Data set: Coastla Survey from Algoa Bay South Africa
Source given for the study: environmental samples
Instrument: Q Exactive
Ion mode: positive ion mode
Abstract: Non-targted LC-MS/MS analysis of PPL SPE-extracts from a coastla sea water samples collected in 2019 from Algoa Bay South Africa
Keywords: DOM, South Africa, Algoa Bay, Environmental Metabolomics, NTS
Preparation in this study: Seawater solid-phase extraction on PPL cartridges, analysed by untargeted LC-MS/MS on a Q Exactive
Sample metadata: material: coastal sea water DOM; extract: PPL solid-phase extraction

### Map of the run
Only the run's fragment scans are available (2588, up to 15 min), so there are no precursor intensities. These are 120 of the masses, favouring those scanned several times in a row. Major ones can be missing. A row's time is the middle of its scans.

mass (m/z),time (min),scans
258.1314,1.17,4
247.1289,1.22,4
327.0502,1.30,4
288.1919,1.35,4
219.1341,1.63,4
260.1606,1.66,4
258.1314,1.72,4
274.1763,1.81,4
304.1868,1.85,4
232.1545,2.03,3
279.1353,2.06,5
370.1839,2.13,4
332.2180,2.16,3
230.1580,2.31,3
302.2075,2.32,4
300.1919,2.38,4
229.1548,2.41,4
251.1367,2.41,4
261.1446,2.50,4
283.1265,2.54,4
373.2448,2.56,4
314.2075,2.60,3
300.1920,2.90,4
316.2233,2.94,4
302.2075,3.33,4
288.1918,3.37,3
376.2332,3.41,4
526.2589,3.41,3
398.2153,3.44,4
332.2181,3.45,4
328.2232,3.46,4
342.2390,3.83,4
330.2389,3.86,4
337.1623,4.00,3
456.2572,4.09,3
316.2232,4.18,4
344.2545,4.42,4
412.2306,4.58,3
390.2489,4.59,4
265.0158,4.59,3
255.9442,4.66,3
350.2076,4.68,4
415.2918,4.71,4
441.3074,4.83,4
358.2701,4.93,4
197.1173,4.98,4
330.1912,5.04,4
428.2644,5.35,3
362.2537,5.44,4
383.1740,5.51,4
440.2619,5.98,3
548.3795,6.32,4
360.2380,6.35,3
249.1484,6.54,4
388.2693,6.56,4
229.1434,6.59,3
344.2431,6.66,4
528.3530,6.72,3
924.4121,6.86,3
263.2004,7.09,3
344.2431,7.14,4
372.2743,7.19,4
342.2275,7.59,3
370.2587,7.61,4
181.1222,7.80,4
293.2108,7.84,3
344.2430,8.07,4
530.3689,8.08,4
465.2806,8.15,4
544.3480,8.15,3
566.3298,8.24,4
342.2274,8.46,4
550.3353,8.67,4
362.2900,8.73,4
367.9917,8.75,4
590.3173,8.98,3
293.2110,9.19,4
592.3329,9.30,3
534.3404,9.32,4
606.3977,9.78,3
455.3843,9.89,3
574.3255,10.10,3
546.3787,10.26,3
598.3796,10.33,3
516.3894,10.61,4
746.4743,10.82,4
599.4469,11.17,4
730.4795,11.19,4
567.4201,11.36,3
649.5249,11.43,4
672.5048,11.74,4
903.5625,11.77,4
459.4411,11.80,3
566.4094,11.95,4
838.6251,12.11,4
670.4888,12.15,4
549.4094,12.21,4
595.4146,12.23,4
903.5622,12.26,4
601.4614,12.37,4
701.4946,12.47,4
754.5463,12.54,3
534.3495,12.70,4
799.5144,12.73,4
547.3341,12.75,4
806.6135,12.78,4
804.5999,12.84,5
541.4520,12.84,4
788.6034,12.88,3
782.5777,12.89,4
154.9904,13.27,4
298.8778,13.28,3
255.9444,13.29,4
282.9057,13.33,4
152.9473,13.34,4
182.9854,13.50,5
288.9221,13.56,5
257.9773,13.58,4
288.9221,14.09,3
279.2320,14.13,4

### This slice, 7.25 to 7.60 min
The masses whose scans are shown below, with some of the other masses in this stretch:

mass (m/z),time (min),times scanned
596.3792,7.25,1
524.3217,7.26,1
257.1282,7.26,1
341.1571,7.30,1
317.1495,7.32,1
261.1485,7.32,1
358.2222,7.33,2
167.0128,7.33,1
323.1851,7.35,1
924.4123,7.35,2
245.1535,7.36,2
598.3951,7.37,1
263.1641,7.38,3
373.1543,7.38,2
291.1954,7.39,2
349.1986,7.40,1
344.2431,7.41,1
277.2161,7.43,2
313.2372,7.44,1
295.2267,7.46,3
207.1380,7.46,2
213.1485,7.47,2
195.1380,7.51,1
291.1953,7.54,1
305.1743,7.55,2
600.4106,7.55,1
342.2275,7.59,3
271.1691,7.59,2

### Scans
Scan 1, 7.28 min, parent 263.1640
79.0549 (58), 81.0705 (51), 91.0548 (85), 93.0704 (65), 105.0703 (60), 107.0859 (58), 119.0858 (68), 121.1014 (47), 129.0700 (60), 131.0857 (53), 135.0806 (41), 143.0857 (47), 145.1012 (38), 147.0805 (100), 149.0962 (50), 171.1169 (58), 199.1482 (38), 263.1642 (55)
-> Ion formula C16H23O3+; adduct and structure open. Estimated probability 1.00.
Peaks: 79.0549 = C6H7+; 81.0705 = C6H9+; 91.0548 = C7H7+; 93.0704 = C7H9+; 105.0703 = C8H9+; 107.0859 = C8H11+; 119.0858 = C9H11+; 121.1014 = C9H13+; 129.0700 = C10H9+; 131.0857 = C10H11+; 135.0806 = C9H11O+; 143.0857 = C11H11+; 145.1012 = C11H13+; 147.0805 = C10H11O+; 149.0962 = C10H13O+; 171.1169 = C13H15+ (C3H8O3 lost); 199.1482 = C15H19+ (CH2O2 + H2O lost); 263.1642 = C16H23O3+ (precursor)

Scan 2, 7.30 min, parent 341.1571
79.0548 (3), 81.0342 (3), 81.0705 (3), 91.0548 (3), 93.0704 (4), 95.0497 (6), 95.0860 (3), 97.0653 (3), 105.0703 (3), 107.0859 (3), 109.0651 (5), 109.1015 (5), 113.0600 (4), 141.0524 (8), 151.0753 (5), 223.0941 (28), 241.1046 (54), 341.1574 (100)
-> Tentative composition C15H26NaO7+. This ion alone may not settle the call. Estimated probability 0.79.
Peaks: 79.0548 = C6H7+; 81.0342 = C5H5O+; 81.0705 = C6H9+; 91.0548 = C7H7+; 93.0704 = C7H9+; 95.0497 = C6H7O+; 95.0860 = C7H11+; 97.0653 = C6H9O+; 105.0703 = C8H9+; 107.0859 = C8H11+; 109.0651 = C7H9O+; 109.1015 = C8H13+; 113.0600 = C6H9O2+; 141.0524 = C5H10NaO3+; 151.0753 = C9H11O2+; 223.0941 = C10H16NaO4+; 241.1046 = C10H18NaO5+; 341.1574 = C15H26NaO7+ (precursor)

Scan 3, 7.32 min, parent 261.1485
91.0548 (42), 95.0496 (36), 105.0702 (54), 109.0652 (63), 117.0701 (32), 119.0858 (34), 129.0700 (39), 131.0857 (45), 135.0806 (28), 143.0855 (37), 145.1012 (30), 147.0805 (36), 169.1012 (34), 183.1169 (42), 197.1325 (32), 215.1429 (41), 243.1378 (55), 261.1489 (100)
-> Level 3: related to the [M+H]+ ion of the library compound, CCCCC=CC=CC1=C(C=CCCCCC(=O)O)CCC1=O, with -C4H8 (-56.0626 Da). So [M+H]+ of C16H20O3. The formula is firmer than the structure.
Peaks: 91.0548 = C7H7+; 95.0496 = C6H7O+; 105.0702 = C8H9+; 117.0701 = C9H9+; 119.0858 = C9H11+; 129.0700 = C10H9+; 131.0857 = C10H11+; 135.0806 = C9H11O+; 143.0855 = C11H11+; 145.1012 = C11H13+; 147.0805 = C10H11O+; 169.1012 = C13H13+ (C3H8O3 lost); 183.1169 = C14H15+ (C2H6O3 lost); 197.1325 = C15H17+ (CH2O2 + H2O lost); 215.1429 = C15H19O+ (CH2O2 lost); 243.1378 = C16H19O2+ (H2O lost); 261.1489 = C16H21O3+ (precursor)

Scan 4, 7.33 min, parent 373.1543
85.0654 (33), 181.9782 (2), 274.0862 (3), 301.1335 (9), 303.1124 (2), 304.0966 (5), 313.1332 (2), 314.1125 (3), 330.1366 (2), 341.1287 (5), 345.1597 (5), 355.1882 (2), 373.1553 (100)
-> Precursor loses CO to 345.1597, CH4O to 341.1287. Formula candidates: C23H21N2O3+ 0.56. If C23H21N2O3+: peaks explained: 345.1597 C22H21N2O2+, 341.1287 C22H17N2O2+, 313.1332 C21H17N2O+, 304.0966 C19H14NO3+, 303.1124 C19H15N2O2+, 301.1335 C20H17N2O+, 274.0862 C18H12NO2+, 85.0654 C5H9O+.

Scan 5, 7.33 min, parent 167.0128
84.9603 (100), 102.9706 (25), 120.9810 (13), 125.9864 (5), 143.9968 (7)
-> Reads as inorganic or metal-containing ion. Estimated probability 0.80.

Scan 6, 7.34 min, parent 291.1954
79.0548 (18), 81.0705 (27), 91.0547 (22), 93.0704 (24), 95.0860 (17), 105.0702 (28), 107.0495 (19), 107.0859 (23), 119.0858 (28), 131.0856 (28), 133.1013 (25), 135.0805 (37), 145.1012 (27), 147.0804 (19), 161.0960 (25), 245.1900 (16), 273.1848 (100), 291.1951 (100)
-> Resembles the [M+H-H2O]+ spectrum of Prostaglandin A1 (CCCCCC(O)C=CC1C=CC(=O)C1CCCCCCC(=O)O, m/z 319.2268); the precursor differs by -C2H4. That gives C18H27O3+. The formula is firmer than the structure.
Peaks: 79.0548 = C6H7+; 81.0705 = C6H9+; 91.0547 = C7H7+; 93.0704 = C7H9+; 95.0860 = C7H11+; 105.0702 = C8H9+; 107.0495 = C7H7O+; 107.0859 = C8H11+; 119.0858 = C9H11+; 131.0856 = C10H11+; 133.1013 = C10H13+; 135.0805 = C9H11O+; 145.1012 = C11H13+; 147.0804 = C10H11O+; 161.0960 = C11H13O+; 245.1900 = C17H25O+ (CH2O2 lost); 273.1848 = C18H25O2+ (H2O lost); 291.1951 = C18H27O3+ (precursor)

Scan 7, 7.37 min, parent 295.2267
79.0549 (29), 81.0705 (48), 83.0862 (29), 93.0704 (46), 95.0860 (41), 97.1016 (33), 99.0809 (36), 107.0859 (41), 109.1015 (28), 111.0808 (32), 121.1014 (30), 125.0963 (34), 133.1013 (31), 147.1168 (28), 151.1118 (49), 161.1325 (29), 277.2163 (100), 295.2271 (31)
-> Ion formula C18H31O3+; adduct and structure open. Estimated probability 1.00.
Peaks: 79.0549 = C6H7+; 81.0705 = C6H9+; 83.0862 = C6H11+; 93.0704 = C7H9+; 95.0860 = C7H11+; 97.1016 = C7H13+; 99.0809 = C6H11O+; 107.0859 = C8H11+; 109.1015 = C8H13+; 111.0808 = C7H11O+; 121.1014 = C9H13+; 125.0963 = C8H13O+; 133.1013 = C10H13+; 147.1168 = C11H15+; 151.1118 = C10H15O+; 161.1325 = C12H17+; 277.2163 = C18H29O2+ (H2O lost); 295.2271 = C18H31O3+ (precursor)

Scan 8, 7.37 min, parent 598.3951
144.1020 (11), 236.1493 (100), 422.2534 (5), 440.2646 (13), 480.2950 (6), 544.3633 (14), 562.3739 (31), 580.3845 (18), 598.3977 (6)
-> Tentative composition C32H56NO9+. Estimated probability 0.61.
Peaks: 144.1020 = C7H14NO2+; 236.1493 = C10H22NO5+; 422.2534 = C23H36NO6+; 440.2646 = C23H38NO7+; 480.2950 = C26H42NO7+; 544.3633 = C32H50NO6+ (3 H2O lost); 562.3739 = C32H52NO7+ (2 H2O lost); 580.3845 = C32H54NO8+ (H2O lost); 598.3977 = C32H56NO9+ (precursor)

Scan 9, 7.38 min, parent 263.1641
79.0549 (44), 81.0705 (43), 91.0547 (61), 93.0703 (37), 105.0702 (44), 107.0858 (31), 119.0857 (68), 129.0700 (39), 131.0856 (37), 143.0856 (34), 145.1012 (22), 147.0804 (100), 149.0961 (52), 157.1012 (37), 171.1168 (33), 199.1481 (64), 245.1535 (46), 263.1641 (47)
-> Ion formula C16H23O3+; adduct and structure open. Estimated probability 1.00.
Peaks: 79.0549 = C6H7+; 81.0705 = C6H9+; 91.0547 = C7H7+; 93.0703 = C7H9+; 105.0702 = C8H9+; 107.0858 = C8H11+; 119.0857 = C9H11+; 129.0700 = C10H9+; 131.0856 = C10H11+; 143.0856 = C11H11+; 145.1012 = C11H13+; 147.0804 = C10H11O+; 149.0961 = C10H13O+; 157.1012 = C12H13+; 171.1168 = C13H15+ (C3H8O3 lost); 199.1481 = C15H19+ (CH2O2 + H2O lost); 245.1535 = C16H21O2+ (H2O lost); 263.1641 = C16H23O3+ (precursor)

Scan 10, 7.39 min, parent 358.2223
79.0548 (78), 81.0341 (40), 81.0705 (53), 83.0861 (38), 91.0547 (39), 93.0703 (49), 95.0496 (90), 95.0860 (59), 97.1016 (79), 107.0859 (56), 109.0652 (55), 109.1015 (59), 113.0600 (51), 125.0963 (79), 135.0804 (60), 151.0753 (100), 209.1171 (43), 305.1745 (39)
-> C18H32NO6+; most likely C18H28O6 as [M+NH4]+. No structure assigned. Estimated probability 0.98.
Peaks: 79.0548 = C6H7+; 81.0341 = C5H5O+; 81.0705 = C6H9+; 83.0861 = C6H11+; 91.0547 = C7H7+; 93.0703 = C7H9+; 95.0496 = C6H7O+; 95.0860 = C7H11+; 97.1016 = C7H13+; 107.0859 = C8H11+; 109.0652 = C7H9O+; 109.1015 = C8H13+; 113.0600 = C6H9O2+; 125.0963 = C8H13O+; 135.0804 = C9H11O+; 151.0753 = C9H11O2+; 209.1171 = C12H17O3+; 305.1745 = C18H25O4+ (2 H2O + NH3 lost)

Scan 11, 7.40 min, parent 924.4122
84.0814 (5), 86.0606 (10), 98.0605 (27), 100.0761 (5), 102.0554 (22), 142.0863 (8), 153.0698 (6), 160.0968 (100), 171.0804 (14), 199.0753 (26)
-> By mass alone: 160.0968 C7H14NO3+, 142.0863 C7H12NO2+, 102.0554 C4H8NO2+, 100.0761 C5H10NO+, 98.0605 C5H8NO+, 86.0606 C4H8NO+.

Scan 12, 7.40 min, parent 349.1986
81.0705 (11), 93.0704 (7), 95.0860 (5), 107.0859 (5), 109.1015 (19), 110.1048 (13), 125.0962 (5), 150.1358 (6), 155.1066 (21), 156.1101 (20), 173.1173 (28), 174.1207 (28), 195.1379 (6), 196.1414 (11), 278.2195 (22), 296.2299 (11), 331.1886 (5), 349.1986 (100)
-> Tentatively the lipid FA 18:3;O3 (C18H30O5, [M+Na]+). This ion alone may not settle the call. Estimated probability 0.53.
Peaks: 81.0705 = C6H9+; 93.0704 = C7H9+; 95.0860 = C7H11+; 107.0859 = C8H11+; 109.1015 = C8H13+; 125.0962 = C8H13O+; 155.1066 = C9H15O2+; 173.1173 = C9H17O3+; 195.1379 = C12H19O2+; 331.1886 = C18H28NaO4+ (H2O lost); 349.1986 = C18H30NaO5+ (precursor)

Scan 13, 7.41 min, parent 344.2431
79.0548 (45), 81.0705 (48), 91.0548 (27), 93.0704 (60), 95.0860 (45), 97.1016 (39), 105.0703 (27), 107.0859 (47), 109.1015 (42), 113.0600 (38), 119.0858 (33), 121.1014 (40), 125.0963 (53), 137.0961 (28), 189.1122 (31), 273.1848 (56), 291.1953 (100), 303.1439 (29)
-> Appears at about the same time as scan 12, and together they fit one molecule, C18H30O5, as [M+Na]+ there and [M+NH4]+ here. Tentatively the lipid FA 18:3;O3 (C18H30O5, [M+NH4]+). Estimated probability 0.55.
Peaks: 79.0548 = C6H7+; 81.0705 = C6H9+; 91.0548 = C7H7+; 93.0704 = C7H9+; 95.0860 = C7H11+; 97.1016 = C7H13+; 105.0703 = C8H9+; 107.0859 = C8H11+; 109.1015 = C8H13+; 113.0600 = C6H9O2+; 119.0858 = C9H11+; 121.1014 = C9H13+; 125.0963 = C8H13O+; 137.0961 = C9H13O+; 189.1122 = C9H17O4+; 273.1848 = C18H25O2+; 291.1953 = C18H27O3+ (2 H2O + NH3 lost)

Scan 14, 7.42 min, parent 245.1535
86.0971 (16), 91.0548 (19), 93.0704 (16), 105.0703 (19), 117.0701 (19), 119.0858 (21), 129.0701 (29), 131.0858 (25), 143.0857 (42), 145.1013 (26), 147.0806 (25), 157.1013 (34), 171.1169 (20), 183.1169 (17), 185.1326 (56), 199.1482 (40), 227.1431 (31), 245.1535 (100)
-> Precursor loses H2O to 227.1431, CH2O2 to 199.1482, C2H4O2 to 185.1326. By mass alone: 171.1169 C13H15+, 157.1013 C12H13+, 145.1013 C11H13+, 143.0857 C11H11+, 131.0858 C10H11+, 129.0701 C10H9+, 119.0858 C9H11+, 117.0701 C9H9+, 105.0703 C8H9+, 93.0704 C7H9+, 91.0548 C7H7+, 86.0971 C5H12N+. Commonly read as 91.0548 (benzyl or tropylium), 86.0971 (leucine or isoleucine immonium), though other structures fit.

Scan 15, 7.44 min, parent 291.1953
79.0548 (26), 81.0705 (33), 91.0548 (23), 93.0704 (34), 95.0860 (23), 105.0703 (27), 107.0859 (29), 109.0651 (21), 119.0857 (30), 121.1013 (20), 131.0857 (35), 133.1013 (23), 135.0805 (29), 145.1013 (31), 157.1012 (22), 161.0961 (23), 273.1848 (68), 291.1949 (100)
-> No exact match. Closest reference: FA 18:4+1O, CCC=CCC1C(=O)C=CC1CCCCCCCC(=O)O ([M+H-H2O]+ 275.2006), shifted by +15.9949 (+O). Ion formula C18H27O3+. Suggests an extra oxygen (hydroxylated or oxidized form). The scaffold is a hypothesis.
Peaks: 79.0548 = C6H7+; 81.0705 = C6H9+; 91.0548 = C7H7+; 93.0704 = C7H9+; 95.0860 = C7H11+; 105.0703 = C8H9+; 107.0859 = C8H11+; 109.0651 = C7H9O+; 119.0857 = C9H11+; 121.1013 = C9H13+; 131.0857 = C10H11+; 133.1013 = C10H13+; 135.0805 = C9H11O+; 145.1013 = C11H13+; 157.1012 = C12H13+; 161.0961 = C11H13O+; 273.1848 = C18H25O2+ (H2O lost); 291.1949 = C18H27O3+ (precursor)

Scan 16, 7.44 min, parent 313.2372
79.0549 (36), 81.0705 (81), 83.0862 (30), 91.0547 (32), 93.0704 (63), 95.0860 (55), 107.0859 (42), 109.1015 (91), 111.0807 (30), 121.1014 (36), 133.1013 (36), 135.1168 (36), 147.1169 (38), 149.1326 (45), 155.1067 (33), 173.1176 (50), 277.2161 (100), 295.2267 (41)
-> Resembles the [M+H-H2O]+ spectrum of FA 18:2;O3 (m/z 311.2217); the precursor differs by +H2. Ion formula C18H33O4+. Likely change: two more hydrogens (a reduced form). The link is tentative.
Peaks: 79.0549 = C6H7+; 81.0705 = C6H9+; 83.0862 = C6H11+; 91.0547 = C7H7+; 93.0704 = C7H9+; 95.0860 = C7H11+; 107.0859 = C8H11+; 109.1015 = C8H13+; 111.0807 = C7H11O+; 121.1014 = C9H13+; 133.1013 = C10H13+; 135.1168 = C10H15+; 147.1169 = C11H15+; 149.1326 = C11H17+; 277.2161 = C18H29O2+ (2 H2O lost); 295.2267 = C18H31O3+ (H2O lost)

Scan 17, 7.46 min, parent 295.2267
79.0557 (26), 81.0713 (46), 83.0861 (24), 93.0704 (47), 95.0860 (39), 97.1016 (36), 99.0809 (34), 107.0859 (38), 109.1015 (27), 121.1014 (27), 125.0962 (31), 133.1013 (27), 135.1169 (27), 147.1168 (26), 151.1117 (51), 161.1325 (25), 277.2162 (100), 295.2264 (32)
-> Ion formula C18H31O3+; adduct and structure open. Estimated probability 1.00.
Peaks: 83.0861 = C6H11+; 93.0704 = C7H9+; 95.0860 = C7H11+; 97.1016 = C7H13+; 99.0809 = C6H11O+; 107.0859 = C8H11+; 109.1015 = C8H13+; 121.1014 = C9H13+; 125.0962 = C8H13O+; 133.1013 = C10H13+; 135.1169 = C10H15+; 147.1168 = C11H15+; 151.1117 = C10H15O+; 161.1325 = C12H17+; 277.2162 = C18H29O2+ (H2O lost); 295.2264 = C18H31O3+ (precursor)

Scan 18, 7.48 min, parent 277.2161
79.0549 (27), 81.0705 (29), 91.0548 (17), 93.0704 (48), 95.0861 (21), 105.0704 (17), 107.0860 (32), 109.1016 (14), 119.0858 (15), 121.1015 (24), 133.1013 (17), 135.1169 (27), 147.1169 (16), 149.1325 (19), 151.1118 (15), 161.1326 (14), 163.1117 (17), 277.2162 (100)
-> Ion formula C18H29O2+; adduct and structure open. Estimated probability 1.00.
Peaks: 79.0549 = C6H7+; 81.0705 = C6H9+; 91.0548 = C7H7+; 93.0704 = C7H9+; 95.0861 = C7H11+; 105.0704 = C8H9+; 107.0860 = C8H11+; 109.1016 = C8H13+; 119.0858 = C9H11+; 121.1015 = C9H13+; 133.1013 = C10H13+; 135.1169 = C10H15+; 147.1169 = C11H15+; 149.1325 = C11H17+; 151.1118 = C10H15O+; 161.1326 = C12H17+; 163.1117 = C11H15O+; 277.2162 = C18H29O2+ (precursor)

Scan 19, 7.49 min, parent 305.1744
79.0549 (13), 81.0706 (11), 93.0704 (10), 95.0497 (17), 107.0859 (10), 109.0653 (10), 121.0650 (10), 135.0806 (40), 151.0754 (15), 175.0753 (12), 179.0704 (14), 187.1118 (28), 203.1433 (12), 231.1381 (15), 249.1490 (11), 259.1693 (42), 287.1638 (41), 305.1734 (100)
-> Ion formula C18H25O4+; adduct and structure open. Estimated probability 0.94.
Peaks: 79.0549 = C6H7+; 81.0706 = C6H9+; 93.0704 = C7H9+; 95.0497 = C6H7O+; 107.0859 = C8H11+; 109.0653 = C7H9O+; 121.0650 = C8H9O+; 135.0806 = C9H11O+; 151.0754 = C9H11O2+; 175.0753 = C11H11O2+; 179.0704 = C10H11O3+; 187.1118 = C13H15O+; 203.1433 = C14H19O+; 231.1381 = C15H19O2+ (C3H6O2 lost); 249.1490 = C15H21O3+ (C3H4O lost); 259.1693 = C17H23O2+ (CH2O2 lost); 287.1638 = C18H23O3+ (H2O lost); 305.1734 = C18H25O4+ (precursor)

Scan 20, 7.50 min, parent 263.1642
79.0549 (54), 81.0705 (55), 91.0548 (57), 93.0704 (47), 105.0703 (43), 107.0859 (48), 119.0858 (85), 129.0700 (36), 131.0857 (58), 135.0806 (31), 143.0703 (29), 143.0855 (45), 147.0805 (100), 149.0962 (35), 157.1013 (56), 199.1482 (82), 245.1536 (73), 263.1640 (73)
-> Ion formula C16H23O3+; adduct and structure open. Estimated probability 1.00.
Peaks: 79.0549 = C6H7+; 81.0705 = C6H9+; 91.0548 = C7H7+; 93.0704 = C7H9+; 105.0703 = C8H9+; 107.0859 = C8H11+; 119.0858 = C9H11+; 129.0700 = C10H9+; 131.0857 = C10H11+; 135.0806 = C9H11O+; 143.0703 = C7H11O3+; 143.0855 = C11H11+; 147.0805 = C10H11O+; 149.0962 = C10H13O+; 157.1013 = C12H13+; 199.1482 = C15H19+ (CH2O2 + H2O lost); 245.1536 = C16H21O2+ (H2O lost); 263.1640 = C16H23O3+ (precursor)

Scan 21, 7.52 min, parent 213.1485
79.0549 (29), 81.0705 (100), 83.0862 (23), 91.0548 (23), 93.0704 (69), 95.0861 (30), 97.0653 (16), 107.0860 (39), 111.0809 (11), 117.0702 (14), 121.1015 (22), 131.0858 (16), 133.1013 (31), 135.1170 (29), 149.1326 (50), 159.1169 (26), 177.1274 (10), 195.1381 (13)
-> Ion formula C12H21O3+; adduct and structure open. Estimated probability 1.00.
Peaks: 79.0549 = C6H7+; 81.0705 = C6H9+; 83.0862 = C6H11+; 91.0548 = C7H7+; 93.0704 = C7H9+; 95.0861 = C7H11+; 97.0653 = C6H9O+; 107.0860 = C8H11+; 111.0809 = C7H11O+; 117.0702 = C9H9+; 121.1015 = C9H13+ (C3H8O3 lost); 131.0858 = C10H11+; 133.1013 = C10H13+; 135.1170 = C10H15+ (C2H6O3 lost); 149.1326 = C11H17+ (CH2O2 + H2O lost); 159.1169 = C12H15+ (3 H2O lost); 177.1274 = C12H17O+ (2 H2O lost); 195.1381 = C12H19O2+ (H2O lost)

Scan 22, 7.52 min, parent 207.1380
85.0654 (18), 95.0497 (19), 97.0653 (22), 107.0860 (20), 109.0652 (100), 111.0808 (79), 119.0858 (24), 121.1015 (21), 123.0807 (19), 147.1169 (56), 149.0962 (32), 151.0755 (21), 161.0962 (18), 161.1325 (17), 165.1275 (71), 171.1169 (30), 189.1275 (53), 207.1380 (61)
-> Ion formula C13H19O2+; adduct and structure open. Estimated probability 1.00.
Possible structures for C13H18O2 [M+H]+ (probability): 4-Oxo-b-ionone, CC(=O)C=CC1=C(C)C(=O)CCC1(C)C 6%; CC1=CCC2(O1)C(C)=CC(=O)CC2(C)C 4%; 3,5,5-trimethyl-4-[(E)-3-oxobut-1-enyl]cyclohex-3-en-1-one, CC(=O)C=CC1=C(C)CC(=O)CC1(C)C 4%; other 86%
Peaks: 85.0654 = C5H9O+; 95.0497 = C6H7O+; 97.0653 = C6H9O+; 107.0860 = C8H11+; 109.0652 = C7H9O+ (C6H10O lost); 111.0808 = C7H11O+ (C6H8O lost); 119.0858 = C9H11+ (C4H8O2 lost); 121.1015 = C9H13+ (C4H6O2 lost); 123.0807 = C8H11O+ (C5H8O lost); 147.1169 = C11H15+ (C2H4O2 lost); 149.0962 = C10H13O+ (C3H6O lost); 151.0755 = C9H11O2+ (C4H8 lost); 161.0962 = C11H13O+ (C2H6O lost); 161.1325 = C12H17+ (CH2O2 lost); 165.1275 = C11H17O+ (C2H2O lost); 171.1169 = C13H15+ (2 H2O lost); 189.1275 = C13H17O+ (H2O lost); 207.1380 = C13H19O2+ (precursor)

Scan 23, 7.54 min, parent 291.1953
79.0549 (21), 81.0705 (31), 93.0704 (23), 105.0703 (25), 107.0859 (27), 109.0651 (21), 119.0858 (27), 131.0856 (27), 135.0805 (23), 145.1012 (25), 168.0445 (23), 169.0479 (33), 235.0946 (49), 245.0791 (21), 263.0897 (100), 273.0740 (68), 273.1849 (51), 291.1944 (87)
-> C18H27O3+; most likely C18H26O3 as [M+H]+. No structure assigned. Estimated probability 0.83.
Peaks: 79.0549 = C6H7+; 81.0705 = C6H9+; 93.0704 = C7H9+; 105.0703 = C8H9+; 107.0859 = C8H11+; 109.0651 = C7H9O+; 119.0858 = C9H11+; 131.0856 = C10H11+; 135.0805 = C9H11O+; 145.1012 = C11H13+; 273.1849 = C18H25O2+ (H2O lost); 291.1944 = C18H27O3+ (precursor)

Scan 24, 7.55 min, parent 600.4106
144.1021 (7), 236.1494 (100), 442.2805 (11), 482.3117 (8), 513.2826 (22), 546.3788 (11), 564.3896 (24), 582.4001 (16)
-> Tentative composition C32H58NO9+. Estimated probability 0.76.
Peaks: 144.1021 = C7H14NO2+; 236.1494 = C10H22NO5+; 442.2805 = C23H40NO7+; 482.3117 = C26H44NO7+; 546.3788 = C32H52NO6+ (3 H2O lost); 564.3896 = C32H54NO7+ (2 H2O lost); 582.4001 = C32H56NO8+ (H2O lost)

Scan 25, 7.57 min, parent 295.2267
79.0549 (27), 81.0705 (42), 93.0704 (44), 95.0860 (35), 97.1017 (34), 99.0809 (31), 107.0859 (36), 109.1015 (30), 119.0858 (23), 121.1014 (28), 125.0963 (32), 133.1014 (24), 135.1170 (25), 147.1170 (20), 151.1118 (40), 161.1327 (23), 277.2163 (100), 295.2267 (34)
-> Ion formula C18H31O3+; adduct and structure open. Estimated probability 1.00.
Peaks: 79.0549 = C6H7+; 81.0705 = C6H9+; 93.0704 = C7H9+; 95.0860 = C7H11+; 97.1017 = C7H13+; 99.0809 = C6H11O+; 107.0859 = C8H11+; 109.1015 = C8H13+; 119.0858 = C9H11+; 121.1014 = C9H13+; 125.0963 = C8H13O+; 133.1014 = C10H13+; 135.1170 = C10H15+; 147.1170 = C11H15+; 151.1118 = C10H15O+; 161.1327 = C12H17+; 277.2163 = C18H29O2+ (H2O lost); 295.2267 = C18H31O3+ (precursor)

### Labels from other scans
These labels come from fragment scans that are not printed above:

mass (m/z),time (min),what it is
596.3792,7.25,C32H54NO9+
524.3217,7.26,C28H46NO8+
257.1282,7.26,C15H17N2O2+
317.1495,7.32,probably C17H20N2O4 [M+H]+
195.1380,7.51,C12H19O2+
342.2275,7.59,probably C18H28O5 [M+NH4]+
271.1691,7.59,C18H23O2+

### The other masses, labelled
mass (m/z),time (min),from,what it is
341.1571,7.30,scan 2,tentatively C15H26NaO7+
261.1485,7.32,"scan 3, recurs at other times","probably C16H20O3 [M+H]+ (perhaps background, or a peak's tail)"
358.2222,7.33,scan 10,probably C18H28O6 [M+NH4]+
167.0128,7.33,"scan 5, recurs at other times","probably an inorganic or metal-containing ion (perhaps background, or a peak's tail)"
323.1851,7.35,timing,probably [M+H-H2O]+ of the molecule that gives 358.2222 (C18H28O6)
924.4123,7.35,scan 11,no label
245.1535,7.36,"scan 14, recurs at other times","no label (perhaps background, or a peak's tail)"
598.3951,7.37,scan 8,tentatively C32H56NO9+
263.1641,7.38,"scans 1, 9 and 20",C16H23O3+
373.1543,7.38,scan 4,no label
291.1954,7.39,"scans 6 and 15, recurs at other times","C18H27O3+ (perhaps background, or a peak's tail)"
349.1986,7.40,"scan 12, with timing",probably [M+Na]+ of the molecule that gives 344.2431 (tentatively FA 18:3;O3)
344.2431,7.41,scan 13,"tentatively FA 18:3;O3, C18H30O5 [M+NH4]+"
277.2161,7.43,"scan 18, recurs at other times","C18H29O2+ (perhaps background, or a peak's tail)"
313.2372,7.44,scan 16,C18H33O4+
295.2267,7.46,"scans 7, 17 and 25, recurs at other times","C18H31O3+ (perhaps background, or a peak's tail)"
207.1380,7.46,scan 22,C13H19O2+
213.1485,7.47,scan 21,C12H21O3+
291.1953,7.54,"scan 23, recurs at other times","probably C18H26O3 [M+H]+ (perhaps background, or a peak's tail)"
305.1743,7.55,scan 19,C18H25O4+
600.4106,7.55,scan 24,tentatively C32H58NO9+

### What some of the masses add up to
- At 7.33 min, 2 masses probably come from one molecule, C18H28O6: 358.2222 [M+NH4]+ and 323.1851 [M+H-H2O]+.
- At 7.41 min, 2 masses probably come from one molecule, tentatively FA 18:3;O3 (C18H30O5): 344.2431 [M+NH4]+ and 349.1986 [M+Na]+.